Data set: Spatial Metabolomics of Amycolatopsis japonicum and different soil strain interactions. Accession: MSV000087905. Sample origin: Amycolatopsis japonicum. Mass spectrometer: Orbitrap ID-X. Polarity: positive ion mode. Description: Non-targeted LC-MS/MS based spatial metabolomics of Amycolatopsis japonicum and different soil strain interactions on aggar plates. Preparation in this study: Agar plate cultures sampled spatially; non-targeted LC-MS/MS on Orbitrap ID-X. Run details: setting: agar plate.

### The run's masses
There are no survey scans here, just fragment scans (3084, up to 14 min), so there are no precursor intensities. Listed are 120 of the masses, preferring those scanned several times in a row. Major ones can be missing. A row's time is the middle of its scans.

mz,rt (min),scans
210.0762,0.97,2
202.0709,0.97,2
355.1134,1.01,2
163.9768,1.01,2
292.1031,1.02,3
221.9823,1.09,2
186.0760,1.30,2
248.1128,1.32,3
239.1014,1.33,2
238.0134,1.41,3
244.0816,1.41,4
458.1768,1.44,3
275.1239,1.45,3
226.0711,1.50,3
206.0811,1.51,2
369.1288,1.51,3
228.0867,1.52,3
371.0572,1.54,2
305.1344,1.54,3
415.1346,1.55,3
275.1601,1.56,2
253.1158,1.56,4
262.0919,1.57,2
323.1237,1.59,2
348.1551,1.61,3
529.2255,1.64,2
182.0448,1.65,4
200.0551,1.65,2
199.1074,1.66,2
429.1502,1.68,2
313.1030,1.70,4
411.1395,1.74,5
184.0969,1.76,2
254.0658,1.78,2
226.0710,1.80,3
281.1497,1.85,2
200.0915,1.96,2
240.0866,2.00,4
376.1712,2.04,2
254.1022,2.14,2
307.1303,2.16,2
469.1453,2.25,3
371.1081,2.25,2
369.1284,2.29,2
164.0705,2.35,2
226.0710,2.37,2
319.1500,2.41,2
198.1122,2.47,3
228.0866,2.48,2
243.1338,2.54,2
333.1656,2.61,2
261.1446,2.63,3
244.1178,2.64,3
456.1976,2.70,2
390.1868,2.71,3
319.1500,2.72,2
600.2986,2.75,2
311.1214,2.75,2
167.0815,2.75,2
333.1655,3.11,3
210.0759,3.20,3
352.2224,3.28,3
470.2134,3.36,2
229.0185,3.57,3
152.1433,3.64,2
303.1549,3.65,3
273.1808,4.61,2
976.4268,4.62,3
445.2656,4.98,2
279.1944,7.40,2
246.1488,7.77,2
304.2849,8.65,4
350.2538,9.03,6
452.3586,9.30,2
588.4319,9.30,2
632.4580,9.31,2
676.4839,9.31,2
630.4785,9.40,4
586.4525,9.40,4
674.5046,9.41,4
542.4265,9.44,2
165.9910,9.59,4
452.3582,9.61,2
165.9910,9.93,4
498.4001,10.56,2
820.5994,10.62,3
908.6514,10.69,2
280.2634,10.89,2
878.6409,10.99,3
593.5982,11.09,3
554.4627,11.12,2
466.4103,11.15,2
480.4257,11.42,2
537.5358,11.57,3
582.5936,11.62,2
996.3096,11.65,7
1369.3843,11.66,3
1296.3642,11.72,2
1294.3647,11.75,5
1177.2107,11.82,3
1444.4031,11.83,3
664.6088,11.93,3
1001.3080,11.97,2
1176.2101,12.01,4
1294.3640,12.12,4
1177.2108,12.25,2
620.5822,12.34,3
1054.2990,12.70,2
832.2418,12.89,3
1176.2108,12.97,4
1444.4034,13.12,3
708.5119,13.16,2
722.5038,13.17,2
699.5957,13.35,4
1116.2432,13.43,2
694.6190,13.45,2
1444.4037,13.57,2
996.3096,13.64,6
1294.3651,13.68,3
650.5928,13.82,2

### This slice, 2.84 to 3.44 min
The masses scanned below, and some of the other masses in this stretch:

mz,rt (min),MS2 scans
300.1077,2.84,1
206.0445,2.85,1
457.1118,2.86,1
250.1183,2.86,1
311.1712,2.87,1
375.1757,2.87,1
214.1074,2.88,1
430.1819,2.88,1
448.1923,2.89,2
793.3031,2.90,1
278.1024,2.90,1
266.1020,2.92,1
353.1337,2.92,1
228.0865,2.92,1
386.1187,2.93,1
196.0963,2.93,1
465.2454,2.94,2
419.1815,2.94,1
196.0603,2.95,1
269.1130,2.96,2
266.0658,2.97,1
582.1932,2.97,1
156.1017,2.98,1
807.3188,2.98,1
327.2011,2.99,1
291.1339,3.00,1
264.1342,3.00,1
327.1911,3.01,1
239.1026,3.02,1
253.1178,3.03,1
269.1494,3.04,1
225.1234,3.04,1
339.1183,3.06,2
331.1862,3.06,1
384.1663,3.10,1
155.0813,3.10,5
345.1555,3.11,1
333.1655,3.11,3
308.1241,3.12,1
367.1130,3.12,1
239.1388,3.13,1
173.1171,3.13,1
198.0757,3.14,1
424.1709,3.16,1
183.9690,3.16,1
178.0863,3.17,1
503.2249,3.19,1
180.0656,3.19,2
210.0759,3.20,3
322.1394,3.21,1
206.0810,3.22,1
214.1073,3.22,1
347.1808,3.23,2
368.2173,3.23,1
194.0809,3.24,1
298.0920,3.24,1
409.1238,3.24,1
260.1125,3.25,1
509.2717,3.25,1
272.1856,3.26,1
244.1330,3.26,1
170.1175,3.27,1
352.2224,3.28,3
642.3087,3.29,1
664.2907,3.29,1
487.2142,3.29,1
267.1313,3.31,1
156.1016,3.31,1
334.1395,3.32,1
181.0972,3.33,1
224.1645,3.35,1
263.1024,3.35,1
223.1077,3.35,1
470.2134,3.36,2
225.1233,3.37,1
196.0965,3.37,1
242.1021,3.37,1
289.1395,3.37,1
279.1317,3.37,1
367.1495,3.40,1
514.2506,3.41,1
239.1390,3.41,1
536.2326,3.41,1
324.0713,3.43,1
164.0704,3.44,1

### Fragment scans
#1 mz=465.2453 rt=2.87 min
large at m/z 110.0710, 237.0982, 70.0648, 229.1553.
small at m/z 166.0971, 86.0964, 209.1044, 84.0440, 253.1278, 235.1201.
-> Best ion formula, uncertain: C21H33N6O6+. Estimated probability 0.64.
Annotated peaks:
m/z 237.0982 C10H13N4O3+
m/z 166.0971 C8H12N3O+
m/z 110.0710 C5H8N3+
m/z 86.0964 C5H12N+
m/z 84.0440 C4H6NO+
m/z 70.0648 C4H8N+
Structure candidates for C21H32N6O6 [M+H]+, most likely first:
CCC(C)C(NC(=O)C1CCCN1C(=O)C(Cc1cnc[nH]1)NC(=O)CNC(C)=O)C(=O)O (in silico) 0.13
none of these 0.87

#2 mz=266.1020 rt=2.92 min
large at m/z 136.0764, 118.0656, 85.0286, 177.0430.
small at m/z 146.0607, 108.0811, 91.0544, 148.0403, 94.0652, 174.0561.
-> Best ion formula, uncertain: C13H16NO5+. Estimated probability 0.73.
Annotated peaks:
m/z 146.0607 C9H8NO+
m/z 136.0764 C8H10NO+
m/z 118.0656 C8H8N+
m/z 108.0811 C7H10N+
m/z 94.0652 C6H8N+
m/z 91.0544 C7H7+
m/z 85.0286 C4H5O2+

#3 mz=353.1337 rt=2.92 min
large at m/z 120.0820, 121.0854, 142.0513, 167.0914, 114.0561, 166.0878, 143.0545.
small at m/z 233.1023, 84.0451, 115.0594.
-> Best ion formula, uncertain: C16H21N2O7+. This scan alone may not settle the call.

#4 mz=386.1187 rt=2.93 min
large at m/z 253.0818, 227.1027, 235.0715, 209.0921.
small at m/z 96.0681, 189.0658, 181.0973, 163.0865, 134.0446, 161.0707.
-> Candidate ion formulas, none certain: C15H20N3O9+ 0.19. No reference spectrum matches.

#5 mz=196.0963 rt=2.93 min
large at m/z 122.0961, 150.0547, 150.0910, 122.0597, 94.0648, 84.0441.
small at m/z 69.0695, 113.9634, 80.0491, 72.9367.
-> Composition C10H14NO3+; not identified further. Estimated probability 0.99.
Annotated peaks:
m/z 150.0910 C9H12NO+ (loss of CH2O2)
m/z 150.0547 C8H8NO2+ (loss of C2H6O)
m/z 122.0961 C8H12N+ (loss of C2H2O3)
m/z 122.0597 C7H8NO+ (loss of C3H6O2)
m/z 94.0648 C6H8N+
m/z 84.0441 C4H6NO+
m/z 80.0491 C5H6N+
m/z 69.0695 C5H9+

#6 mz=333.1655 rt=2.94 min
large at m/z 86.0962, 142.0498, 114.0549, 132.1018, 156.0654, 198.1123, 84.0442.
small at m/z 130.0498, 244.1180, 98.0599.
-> Ion C14H25N2O7+, likely [M+H]+ of C14H24N2O7; structure open. Estimated probability 0.99. Class: Carboxylic acids and derivatives.
Annotated peaks:
m/z 244.1180 C11H18NO5+ (loss of C3H7NO2)
m/z 198.1123 C10H16NO3+
m/z 156.0654 C7H10NO3+
m/z 142.0498 C6H8NO3+
m/z 132.1018 C6H14NO2+
m/z 130.0498 C5H8NO3+
m/z 114.0549 C5H8NO2+
m/z 98.0599 C5H8NO+
m/z 86.0962 C5H12N+
m/z 84.0442 C4H6NO+

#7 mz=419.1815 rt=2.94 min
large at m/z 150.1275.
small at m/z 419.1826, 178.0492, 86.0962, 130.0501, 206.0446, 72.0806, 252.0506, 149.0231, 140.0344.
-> Candidate ion formulas, none certain: C21H27N2O7+ 0.68. The first would be C21H26N2O7 as [M+H]+. Assuming C21H27N2O7+: peaks explained: 252.0506 C11H10NO6+, 206.0446 C10H8NO4+, 178.0492 C9H8NO3+, 150.1275 C10H16N+, 149.0231 C8H5O3+, 140.0344 C6H6NO3+, 130.0501 C5H8NO3+, 86.0962 C5H12N+, 72.0806 C4H10N+. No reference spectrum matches.

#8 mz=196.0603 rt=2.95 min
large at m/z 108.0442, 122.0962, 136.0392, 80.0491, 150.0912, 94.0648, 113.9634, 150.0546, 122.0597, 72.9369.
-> Composition C9H10NO4+; not identified further. Estimated probability 1.00.
Annotated peaks:
m/z 150.0546 C8H8NO2+ (loss of CH2O2)
m/z 136.0392 C7H6NO2+ (loss of C2H4O2)
m/z 122.0597 C7H8NO+ (loss of C2H2O3)
m/z 108.0442 C6H6NO+ (loss of C3H4O3)
m/z 94.0648 C6H8N+
m/z 80.0491 C5H6N+

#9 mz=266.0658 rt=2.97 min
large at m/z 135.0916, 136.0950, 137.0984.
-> Best ion formula, uncertain: C12H12NO6+. Another ion of the same compound would help confirm this. Some main peaks are unassigned, so the spectrum may be mixed.

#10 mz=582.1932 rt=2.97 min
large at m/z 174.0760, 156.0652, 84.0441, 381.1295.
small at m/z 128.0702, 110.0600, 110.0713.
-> Candidate ion formulas, none certain: C25H32N3O13+ 0.68. The first would be C25H31N3O13 as [M+H]+. Assuming C25H32N3O13+: fragment formulas: 381.1295 C17H21N2O8+, 174.0760 C7H12NO4+, 156.0652 C7H10NO3+, 128.0702 C6H10NO2+, 110.0713 C5H8N3+, 110.0600 C6H8NO+, 84.0441 C4H6NO+. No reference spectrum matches.

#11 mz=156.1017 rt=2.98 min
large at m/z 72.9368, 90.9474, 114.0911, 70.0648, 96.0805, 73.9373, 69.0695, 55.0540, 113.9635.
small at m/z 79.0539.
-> Ion C8H14NO2+, likely [M+H]+ of C8H13NO2; structure open. Some main peaks are unassigned, so the spectrum may be mixed.

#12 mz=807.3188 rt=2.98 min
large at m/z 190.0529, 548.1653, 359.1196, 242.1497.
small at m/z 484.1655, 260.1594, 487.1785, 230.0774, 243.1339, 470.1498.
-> No formula scored well. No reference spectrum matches.

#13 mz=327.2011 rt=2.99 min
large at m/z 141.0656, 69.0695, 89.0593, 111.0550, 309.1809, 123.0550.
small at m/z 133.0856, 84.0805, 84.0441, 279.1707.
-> Fragments with one fitting formula: 141.0656 C6H9N2O2+, 133.0856 C6H13O3+, 123.0550 C6H7N2O+, 111.0550 C5H7N2O+, 89.0593 C4H9O2+, 84.0805 C5H10N+, 84.0441 C4H6NO+, 69.0695 C5H9+. No formula scored well. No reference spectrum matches.

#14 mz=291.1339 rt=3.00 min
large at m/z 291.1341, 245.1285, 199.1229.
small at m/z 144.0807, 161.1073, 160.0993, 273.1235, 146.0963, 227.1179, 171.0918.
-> Ion C15H19N2O4+, likely [M+H]+ of C15H18N2O4; structure open. Estimated probability 0.88. Class: Carboxylic acids and derivatives.
Annotated peaks:
m/z 291.1341 C15H19N2O4+ (precursor)
m/z 273.1235 C15H17N2O3+ (loss of H2O)
m/z 245.1285 C14H17N2O2+ (loss of CH2O2)
m/z 227.1179 C14H15N2O+ (loss of CH2O2 + H2O)
m/z 199.1229 C13H15N2+ (loss of C2H4O4)
m/z 171.0918 C11H11N2+
m/z 161.1073 C10H13N2+
m/z 160.0993 C10H12N2+•
m/z 146.0963 C10H12N+
m/z 144.0807 C10H10N+

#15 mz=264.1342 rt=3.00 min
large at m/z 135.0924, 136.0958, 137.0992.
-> Best ion formula, uncertain: C13H18N3O3+. This scan alone may not settle the call. Estimated probability 0.71.
Annotated peaks:
m/z 136.0958 C5H14NO3+
m/z 135.0924 C8H11N2+

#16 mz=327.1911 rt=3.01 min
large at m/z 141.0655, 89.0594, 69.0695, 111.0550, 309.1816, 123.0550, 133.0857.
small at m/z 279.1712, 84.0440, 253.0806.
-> Best ion formula, uncertain: C16H27N2O5+. Estimated probability 0.64.
Annotated peaks:
m/z 141.0655 C6H9N2O2+
m/z 133.0857 C6H13O3+
m/z 123.0550 C6H7N2O+
m/z 111.0550 C5H7N2O+
m/z 89.0594 C4H9O2+
m/z 84.0440 C4H6NO+
m/z 69.0695 C5H9+

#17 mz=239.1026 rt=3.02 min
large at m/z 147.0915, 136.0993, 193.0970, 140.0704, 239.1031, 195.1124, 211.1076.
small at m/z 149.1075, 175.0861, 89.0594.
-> Ion C11H15N2O4+, likely [M+H]+ of C11H14N2O4; structure open. Estimated probability 0.82.
Annotated peaks:
m/z 239.1031 C11H15N2O4+ (precursor)
m/z 211.1076 C10H15N2O3+ (loss of CO)
m/z 195.1124 C10H15N2O2+ (loss of CO2)
m/z 193.0970 C10H13N2O2+ (loss of CH2O2)
m/z 175.0861 C10H11N2O+ (loss of CH2O2 + H2O)
m/z 149.1075 C9H13N2+ (loss of C2H2O4)
m/z 147.0915 C9H11N2+ (loss of C2H4O4)
m/z 140.0704 C7H10NO2+ (loss of C4H5NO2)
m/z 136.0993 C8H12N2+•
m/z 89.0594 C4H9O2+

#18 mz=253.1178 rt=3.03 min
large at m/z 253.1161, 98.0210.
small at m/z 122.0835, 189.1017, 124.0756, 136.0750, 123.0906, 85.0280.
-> Neutral losses: CH2O2 + H2O to 189.1017, C5H7NO3 to 124.0756. Fragments with one fitting formula: 136.0750 C8H10NO+, 124.0756 C7H10NO+, 85.0280 C4H5O2+. No formula scored well. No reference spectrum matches.

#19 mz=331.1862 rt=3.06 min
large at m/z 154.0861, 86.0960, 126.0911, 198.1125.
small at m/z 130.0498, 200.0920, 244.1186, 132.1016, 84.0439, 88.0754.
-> Ion C15H27N2O6+, likely [M+H]+ of C15H26N2O6; structure open. Estimated probability 0.99. Class: Carboxylic acids and derivatives.
Annotated peaks:
m/z 200.0920 C9H14NO4+
m/z 198.1125 C10H16NO3+
m/z 154.0861 C8H12NO2+
m/z 132.1016 C6H14NO2+
m/z 130.0498 C5H8NO3+
m/z 126.0911 C7H12NO+
m/z 88.0754 C4H10NO+
m/z 86.0960 C5H12N+
m/z 84.0439 C4H6NO+

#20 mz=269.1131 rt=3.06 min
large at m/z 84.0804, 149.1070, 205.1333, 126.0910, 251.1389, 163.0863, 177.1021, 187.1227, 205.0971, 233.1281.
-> Ion C12H17N2O5+, likely [M+H]+ of C12H16N2O5; structure open. Estimated probability 0.78.
Annotated peaks:
m/z 205.0971 C11H13N2O2+ (loss of CH2O2 + H2O)
m/z 177.1021 C10H13N2O+ (loss of C2H4O4)
m/z 163.0863 C9H11N2O+
m/z 149.1070 C9H13N2+
m/z 126.0910 C7H12NO+
m/z 84.0804 C5H10N+

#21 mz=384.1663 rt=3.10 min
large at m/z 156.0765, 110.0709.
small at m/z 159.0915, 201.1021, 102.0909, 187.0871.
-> Ion C19H22N5O4+, likely [M+H]+ of C19H21N5O4; structure open. Estimated probability 1.00. Class: Carboxylic acids and derivatives.
Annotated peaks:
m/z 201.1021 C12H13N2O+
m/z 187.0871 C11H11N2O+
m/z 159.0915 C10H11N2+
m/z 156.0765 C6H10N3O2+
m/z 110.0709 C5H8N3+
m/z 102.0909 C5H12NO+
Structure candidates for C19H21N5O4 [M+H]+, most likely first:
CC(=O)NC(Cc1c[nH]c2ccccc12)C(=O)NC(Cc1cnc[nH]1)C(=O)O (in silico) 0.23
none of these 0.77

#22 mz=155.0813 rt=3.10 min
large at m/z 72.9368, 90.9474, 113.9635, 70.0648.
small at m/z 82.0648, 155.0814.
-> Best ion formula, uncertain: C7H11N2O2+. Some main peaks are unassigned, so the spectrum may be mixed.

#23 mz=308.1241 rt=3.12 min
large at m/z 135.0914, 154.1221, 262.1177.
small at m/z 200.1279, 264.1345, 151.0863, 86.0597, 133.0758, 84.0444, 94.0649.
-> Ion C14H18N3O5+, likely [M+H]+ of C14H17N3O5; structure open. Estimated probability 0.70. Class: Carboxylic acids and derivatives.
Annotated peaks:
m/z 264.1345 C13H18N3O3+ (loss of CO2)
m/z 262.1177 C13H16N3O3+ (loss of CH2O2)
m/z 151.0863 C8H11N2O+
m/z 135.0914 C8H11N2+
m/z 133.0758 C8H9N2+
m/z 94.0649 C6H8N+
m/z 86.0597 C4H8NO+
m/z 84.0444 C4H6NO+

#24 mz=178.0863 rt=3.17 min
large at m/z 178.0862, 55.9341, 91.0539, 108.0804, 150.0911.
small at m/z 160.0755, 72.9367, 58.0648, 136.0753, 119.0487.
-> Composition C10H12NO2+; not identified further. Estimated probability 0.95.
Annotated peaks:
m/z 178.0862 C10H12NO2+ (precursor)
m/z 160.0755 C10H10NO+ (loss of H2O)
m/z 150.0911 C9H12NO+ (loss of CO)
m/z 136.0753 C8H10NO+ (loss of C2H2O)
m/z 119.0487 C8H7O+ (loss of C2H5NO)
m/z 108.0804 C7H10N+ (loss of C3H2O2)
m/z 91.0539 C7H7+ (loss of C3H5NO2)
m/z 58.0648 C3H8N+

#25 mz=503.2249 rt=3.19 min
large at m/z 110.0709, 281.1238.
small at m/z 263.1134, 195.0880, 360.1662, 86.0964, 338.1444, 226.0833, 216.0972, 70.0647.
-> Best ion formula, uncertain: C23H31N6O7+. Estimated probability 0.81.
Annotated peaks:
m/z 360.1662 C17H22N5O4+
m/z 338.1444 C14H20N5O5+
m/z 281.1238 C12H17N4O4+
m/z 263.1134 C12H15N4O3+
m/z 216.0972 C8H14N3O4+
m/z 195.0880 C8H11N4O2+
m/z 110.0709 C5H8N3+
m/z 86.0964 C5H12N+
m/z 70.0647 C4H8N+

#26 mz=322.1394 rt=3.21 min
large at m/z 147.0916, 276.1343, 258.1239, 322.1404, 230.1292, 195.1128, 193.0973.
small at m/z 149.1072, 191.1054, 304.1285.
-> Ion C15H20N3O5+, likely [M+H]+ of C15H19N3O5; structure open. Estimated probability 0.87.
Annotated peaks:
m/z 322.1404 C15H20N3O5+ (precursor)
m/z 304.1285 C15H18N3O4+ (loss of H2O)
m/z 276.1343 C14H18N3O3+ (loss of CH2O2)
m/z 258.1239 C14H16N3O2+ (loss of CH2O2 + H2O)
m/z 230.1292 C13H16N3O+ (loss of C2H4O4)
m/z 195.1128 C10H15N2O2+
m/z 193.0973 C10H13N2O2+
m/z 149.1072 C9H13N2+
m/z 147.0916 C9H11N2+

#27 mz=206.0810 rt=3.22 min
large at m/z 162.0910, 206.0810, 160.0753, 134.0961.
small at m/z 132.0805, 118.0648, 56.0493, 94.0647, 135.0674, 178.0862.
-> Composition C11H12NO3+; not identified further. Estimated probability 0.98.
Annotated peaks:
m/z 206.0810 C11H12NO3+ (precursor)
m/z 178.0862 C10H12NO2+ (loss of CO)
m/z 162.0910 C10H12NO+ (loss of CO2)
m/z 160.0753 C10H10NO+ (loss of CH2O2)
m/z 134.0961 C9H12N+ (loss of C2O3)
m/z 132.0805 C9H10N+ (loss of C2H2O3)
m/z 118.0648 C8H8N+ (loss of C3H4O3)
m/z 94.0647 C6H8N+
m/z 56.0493 C3H6N+

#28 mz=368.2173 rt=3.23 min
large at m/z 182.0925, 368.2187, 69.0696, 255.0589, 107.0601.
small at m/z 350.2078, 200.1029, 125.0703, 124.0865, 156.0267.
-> Fragments with one fitting formula: 125.0703 C6H9N2O+, 124.0865 C6H10N3+, 107.0601 C6H7N2+, 69.0696 C5H9+. No formula scored well. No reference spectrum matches.

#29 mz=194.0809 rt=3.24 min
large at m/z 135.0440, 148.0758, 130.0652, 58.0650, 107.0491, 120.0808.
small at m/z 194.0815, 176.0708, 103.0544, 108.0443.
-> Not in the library, but it fragments like a known compound (CC(O)CNC(C(=O)O)c1ccccc1) offset by -16.0313 = -CH4. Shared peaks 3, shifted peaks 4. That gives C10H11NO3 ([M+H]+). The scaffold is a hypothesis.
Annotated peaks:
m/z 194.0815 C10H12NO3+ (precursor)
m/z 176.0708 C10H10NO2+ (loss of H2O)
m/z 148.0758 C9H10NO+ (loss of CH2O2)
m/z 135.0440 C8H7O2+ (loss of C2H5NO)
m/z 130.0652 C9H8N+ (loss of CH2O2 + H2O)
m/z 107.0491 C7H7O+ (loss of C3H5NO2)
m/z 103.0544 C8H7+ (loss of C2H5NO3)
m/z 58.0650 C3H8N+

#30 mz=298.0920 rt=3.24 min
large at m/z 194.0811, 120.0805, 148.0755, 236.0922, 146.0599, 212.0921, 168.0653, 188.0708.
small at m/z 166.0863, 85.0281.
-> Ion C13H16NO7+, likely [M+H]+ of C13H15NO7; structure open. Estimated probability 0.96. Class: Carboxylic acids and derivatives.
Annotated peaks:
m/z 236.0922 C12H14NO4+ (loss of CH2O3)
m/z 212.0921 C10H14NO4+ (loss of C3H2O3)
m/z 194.0811 C10H12NO3+
m/z 188.0708 C11H10NO2+
m/z 168.0653 C8H10NO3+
m/z 166.0863 C9H12NO2+
m/z 148.0755 C9H10NO+
m/z 146.0599 C9H8NO+
m/z 120.0805 C8H10N+
m/z 85.0281 C4H5O2+

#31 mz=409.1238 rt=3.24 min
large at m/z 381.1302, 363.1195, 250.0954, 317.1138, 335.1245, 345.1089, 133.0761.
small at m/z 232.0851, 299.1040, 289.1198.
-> Fragments with one fitting formula: 133.0761 C8H9N2+. No formula scored well. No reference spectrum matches.

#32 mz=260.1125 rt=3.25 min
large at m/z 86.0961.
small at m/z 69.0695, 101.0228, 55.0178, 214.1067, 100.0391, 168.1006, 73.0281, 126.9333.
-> Ion C11H18NO6+, likely [M+H]+ of C11H17NO6; structure open. Estimated probability 0.98. Class: Carboxylic acids and derivatives.
Annotated peaks:
m/z 214.1067 C10H16NO4+ (loss of CH2O2)
m/z 101.0228 C4H5O3+
m/z 100.0391 C4H6NO2+
m/z 86.0961 C5H12N+
m/z 73.0281 C3H5O2+
m/z 69.0695 C5H9+
m/z 55.0178 C3H3O+

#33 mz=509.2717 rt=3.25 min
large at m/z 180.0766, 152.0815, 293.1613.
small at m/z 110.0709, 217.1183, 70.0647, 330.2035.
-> Ion C23H37N6O7+, likely [M+H]+ of C23H36N6O7; structure open. Estimated probability 0.99. Class: Polypeptides.
Annotated peaks:
m/z 180.0766 C8H10N3O2+
m/z 152.0815 C7H10N3O+
m/z 110.0709 C5H8N3+
m/z 70.0647 C4H8N+

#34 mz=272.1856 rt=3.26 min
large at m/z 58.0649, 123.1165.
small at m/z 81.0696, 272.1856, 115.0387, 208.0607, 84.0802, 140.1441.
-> Ion C14H26NO4+, likely [M+H]+ of C14H25NO4; structure open. Estimated probability 0.97. Class: Fatty Acyls.
Annotated peaks:
m/z 272.1856 C14H26NO4+ (precursor)
m/z 140.1441 C9H18N+
m/z 123.1165 C9H15+
m/z 115.0387 C5H7O3+
m/z 84.0802 C5H10N+
m/z 81.0696 C6H9+
m/z 58.0649 C3H8N+
Structure candidates for C14H25NO4 [M+H]+, most likely first:
COC(=O)CCC(=O)OC1CC(C)(C)NC(C)(C)C1 0.25
CC1(C)CC(OC(=O)CCCC(=O)O)CC(C)(C)N1 0.23
CC(CC(=O)OC1CC(C)(C)NC(C)(C)C1)C(=O)O 0.04
none of these 0.48

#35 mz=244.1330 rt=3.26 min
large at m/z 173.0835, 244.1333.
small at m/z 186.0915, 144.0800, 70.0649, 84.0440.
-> Ion C15H18NO2+, likely [M+H]+ of C15H17NO2; structure open. Estimated probability 0.73. Class: Quinolines and derivatives.
Annotated peaks:
m/z 244.1333 C15H18NO2+ (precursor)
m/z 186.0915 C12H12NO+ (loss of C3H6O)
m/z 173.0835 C11H11NO+•
m/z 144.0800 C10H10N+
m/z 84.0440 C4H6NO+
m/z 70.0649 C4H8N+

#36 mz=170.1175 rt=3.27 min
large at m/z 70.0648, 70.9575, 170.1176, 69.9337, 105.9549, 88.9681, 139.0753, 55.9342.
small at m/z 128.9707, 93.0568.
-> Composition C9H16NO2+; not identified further. Estimated probability 1.00.
Annotated peaks:
m/z 170.1176 C9H16NO2+ (precursor)
m/z 139.0753 C8H11O2+ (loss of CH5N)
m/z 93.0568 C6H7N+•
m/z 70.0648 C4H8N+

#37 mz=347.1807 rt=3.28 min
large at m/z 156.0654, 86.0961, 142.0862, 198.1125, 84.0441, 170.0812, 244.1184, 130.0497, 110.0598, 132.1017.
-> Ion C15H27N2O7+, likely [M+H]+ of C15H26N2O7; structure open. Estimated probability 0.94. Class: Carboxylic acids and derivatives.
Annotated peaks:
m/z 244.1184 C11H18NO5+
m/z 198.1125 C10H16NO3+
m/z 170.0812 C8H12NO3+
m/z 156.0654 C7H10NO3+
m/z 142.0862 C7H12NO2+
m/z 132.1017 C6H14NO2+
m/z 130.0497 C5H8NO3+
m/z 110.0598 C6H8NO+
m/z 86.0961 C5H12N+
m/z 84.0441 C4H6NO+

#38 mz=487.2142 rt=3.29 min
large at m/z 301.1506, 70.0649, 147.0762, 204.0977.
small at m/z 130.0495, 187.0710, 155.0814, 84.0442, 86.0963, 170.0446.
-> Ion C19H31N6O9+, likely [M+H]+ of C19H30N6O9; structure open. Estimated probability 0.99.
Annotated peaks:
m/z 301.1506 C12H21N4O5+
m/z 204.0977 C7H14N3O4+
m/z 187.0710 C7H11N2O4+
m/z 170.0446 C7H8NO4+
m/z 155.0814 C7H11N2O2+
m/z 147.0762 C5H11N2O3+
m/z 130.0495 C5H8NO3+
m/z 86.0963 C5H12N+
m/z 84.0442 C4H6NO+
m/z 70.0649 C4H8N+
Structure candidates for C19H30N6O9 [M+H]+, most likely first:
NCC(=O)NC(CCC(=O)O)C(=O)N1CCCC1C(=O)NCC(=O)NC(CCC(N)=O)C(=O)O (in silico) 0.10
none of these 0.90

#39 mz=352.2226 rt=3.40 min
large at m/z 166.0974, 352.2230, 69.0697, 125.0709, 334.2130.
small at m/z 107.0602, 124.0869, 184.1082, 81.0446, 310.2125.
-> C18H30N3O4+ fits the precursor's mass; [M+H]+ of C18H29N3O4. Structure not assigned.
Annotated peaks:
m/z 352.2230 C18H30N3O4+ (precursor)
m/z 334.2130 C18H28N3O3+ (loss of H2O)
m/z 310.2125 C16H28N3O3+ (loss of C2H2O)
m/z 184.1082 C8H14N3O2+
m/z 166.0974 C8H12N3O+
m/z 125.0709 C6H9N2O+
m/z 124.0869 C6H10N3+
m/z 107.0602 C6H7N2+
m/z 81.0446 C4H5N2+
m/z 69.0697 C5H9+

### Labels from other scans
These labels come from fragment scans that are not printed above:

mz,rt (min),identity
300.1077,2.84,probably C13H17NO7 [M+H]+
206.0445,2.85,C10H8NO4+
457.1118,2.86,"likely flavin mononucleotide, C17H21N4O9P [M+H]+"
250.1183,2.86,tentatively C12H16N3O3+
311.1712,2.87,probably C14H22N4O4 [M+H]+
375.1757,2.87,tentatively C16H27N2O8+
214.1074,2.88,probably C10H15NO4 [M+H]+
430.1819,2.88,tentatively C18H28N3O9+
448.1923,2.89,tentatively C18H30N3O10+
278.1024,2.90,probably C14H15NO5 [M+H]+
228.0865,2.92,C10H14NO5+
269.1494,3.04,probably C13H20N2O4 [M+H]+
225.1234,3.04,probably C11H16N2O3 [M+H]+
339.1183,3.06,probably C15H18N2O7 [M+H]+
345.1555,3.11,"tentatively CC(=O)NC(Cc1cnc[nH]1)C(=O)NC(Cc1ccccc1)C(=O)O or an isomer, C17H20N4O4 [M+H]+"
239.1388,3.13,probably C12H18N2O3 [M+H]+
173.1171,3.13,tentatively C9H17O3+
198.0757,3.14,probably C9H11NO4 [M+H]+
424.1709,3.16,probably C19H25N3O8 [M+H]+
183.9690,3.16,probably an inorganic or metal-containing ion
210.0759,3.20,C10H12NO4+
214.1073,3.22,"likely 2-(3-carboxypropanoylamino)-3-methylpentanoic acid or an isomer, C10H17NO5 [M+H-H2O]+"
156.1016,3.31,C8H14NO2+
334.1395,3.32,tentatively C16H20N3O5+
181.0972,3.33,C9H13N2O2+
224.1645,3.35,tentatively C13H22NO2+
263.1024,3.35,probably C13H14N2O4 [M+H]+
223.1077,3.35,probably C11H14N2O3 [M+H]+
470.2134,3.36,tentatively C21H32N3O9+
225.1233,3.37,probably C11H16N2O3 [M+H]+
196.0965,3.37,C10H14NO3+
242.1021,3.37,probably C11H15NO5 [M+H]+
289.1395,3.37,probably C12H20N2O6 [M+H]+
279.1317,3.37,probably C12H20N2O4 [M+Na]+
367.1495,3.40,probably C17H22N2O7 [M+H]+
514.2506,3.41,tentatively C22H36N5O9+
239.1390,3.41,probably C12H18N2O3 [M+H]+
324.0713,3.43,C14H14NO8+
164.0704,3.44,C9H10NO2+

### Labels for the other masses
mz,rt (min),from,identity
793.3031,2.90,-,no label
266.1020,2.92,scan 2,tentatively C13H16NO5+
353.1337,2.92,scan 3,tentatively C16H21N2O7+
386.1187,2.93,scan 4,no label
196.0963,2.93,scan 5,C10H14NO3+
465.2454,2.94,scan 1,tentatively C21H33N6O6+
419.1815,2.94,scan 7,no label
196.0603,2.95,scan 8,C9H10NO4+
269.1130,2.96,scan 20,probably C12H16N2O5 [M+H]+
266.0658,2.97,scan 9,tentatively C12H12NO6+ (the spectrum may be mixed)
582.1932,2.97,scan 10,no label
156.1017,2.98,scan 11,probably C8H13NO2 [M+H]+ (the spectrum may be mixed)
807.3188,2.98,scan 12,no label
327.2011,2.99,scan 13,no label
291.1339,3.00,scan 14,probably C15H18N2O4 [M+H]+
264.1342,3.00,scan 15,tentatively C13H18N3O3+
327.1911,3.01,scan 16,tentatively C16H27N2O5+
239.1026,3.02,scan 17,probably C11H14N2O4 [M+H]+
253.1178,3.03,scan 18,no label
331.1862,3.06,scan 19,probably C15H26N2O6 [M+H]+
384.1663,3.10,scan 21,probably C19H21N5O4 [M+H]+
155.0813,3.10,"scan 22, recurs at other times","tentatively C7H11N2O2+ (the spectrum may be mixed) (perhaps background, or a peak's tail)"
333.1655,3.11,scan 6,probably C14H24N2O7 [M+H]+
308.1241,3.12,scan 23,probably C14H17N3O5 [M+H]+
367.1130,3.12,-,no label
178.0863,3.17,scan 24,C10H12NO2+
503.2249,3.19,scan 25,tentatively C23H31N6O7+
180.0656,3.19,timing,probably [M+H-H2O]+ of the molecule that gives 198.0757 (C9H11NO4)
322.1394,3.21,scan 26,probably C15H19N3O5 [M+H]+
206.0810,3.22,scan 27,C11H12NO3+
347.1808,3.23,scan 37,probably C15H26N2O7 [M+H]+
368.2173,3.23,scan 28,no label
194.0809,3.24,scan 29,probably C10H11NO3 [M+H]+
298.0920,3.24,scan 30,probably C13H15NO7 [M+H]+
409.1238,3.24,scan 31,no label
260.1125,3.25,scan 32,probably C11H17NO6 [M+H]+
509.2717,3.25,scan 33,probably C23H36N6O7 [M+H]+
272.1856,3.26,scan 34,probably C14H25NO4 [M+H]+
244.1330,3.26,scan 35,probably C15H17NO2 [M+H]+
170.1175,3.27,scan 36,C9H16NO2+
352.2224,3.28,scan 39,probably C18H29N3O4 [M+H]+
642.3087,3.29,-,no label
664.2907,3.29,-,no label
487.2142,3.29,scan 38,probably C19H30N6O9 [M+H]+
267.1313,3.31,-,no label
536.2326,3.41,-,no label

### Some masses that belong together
- At 3.14 min, 2 masses probably come from one molecule, C9H11NO4: 198.0757 [M+H]+ and 180.0656 [M+H-H2O]+.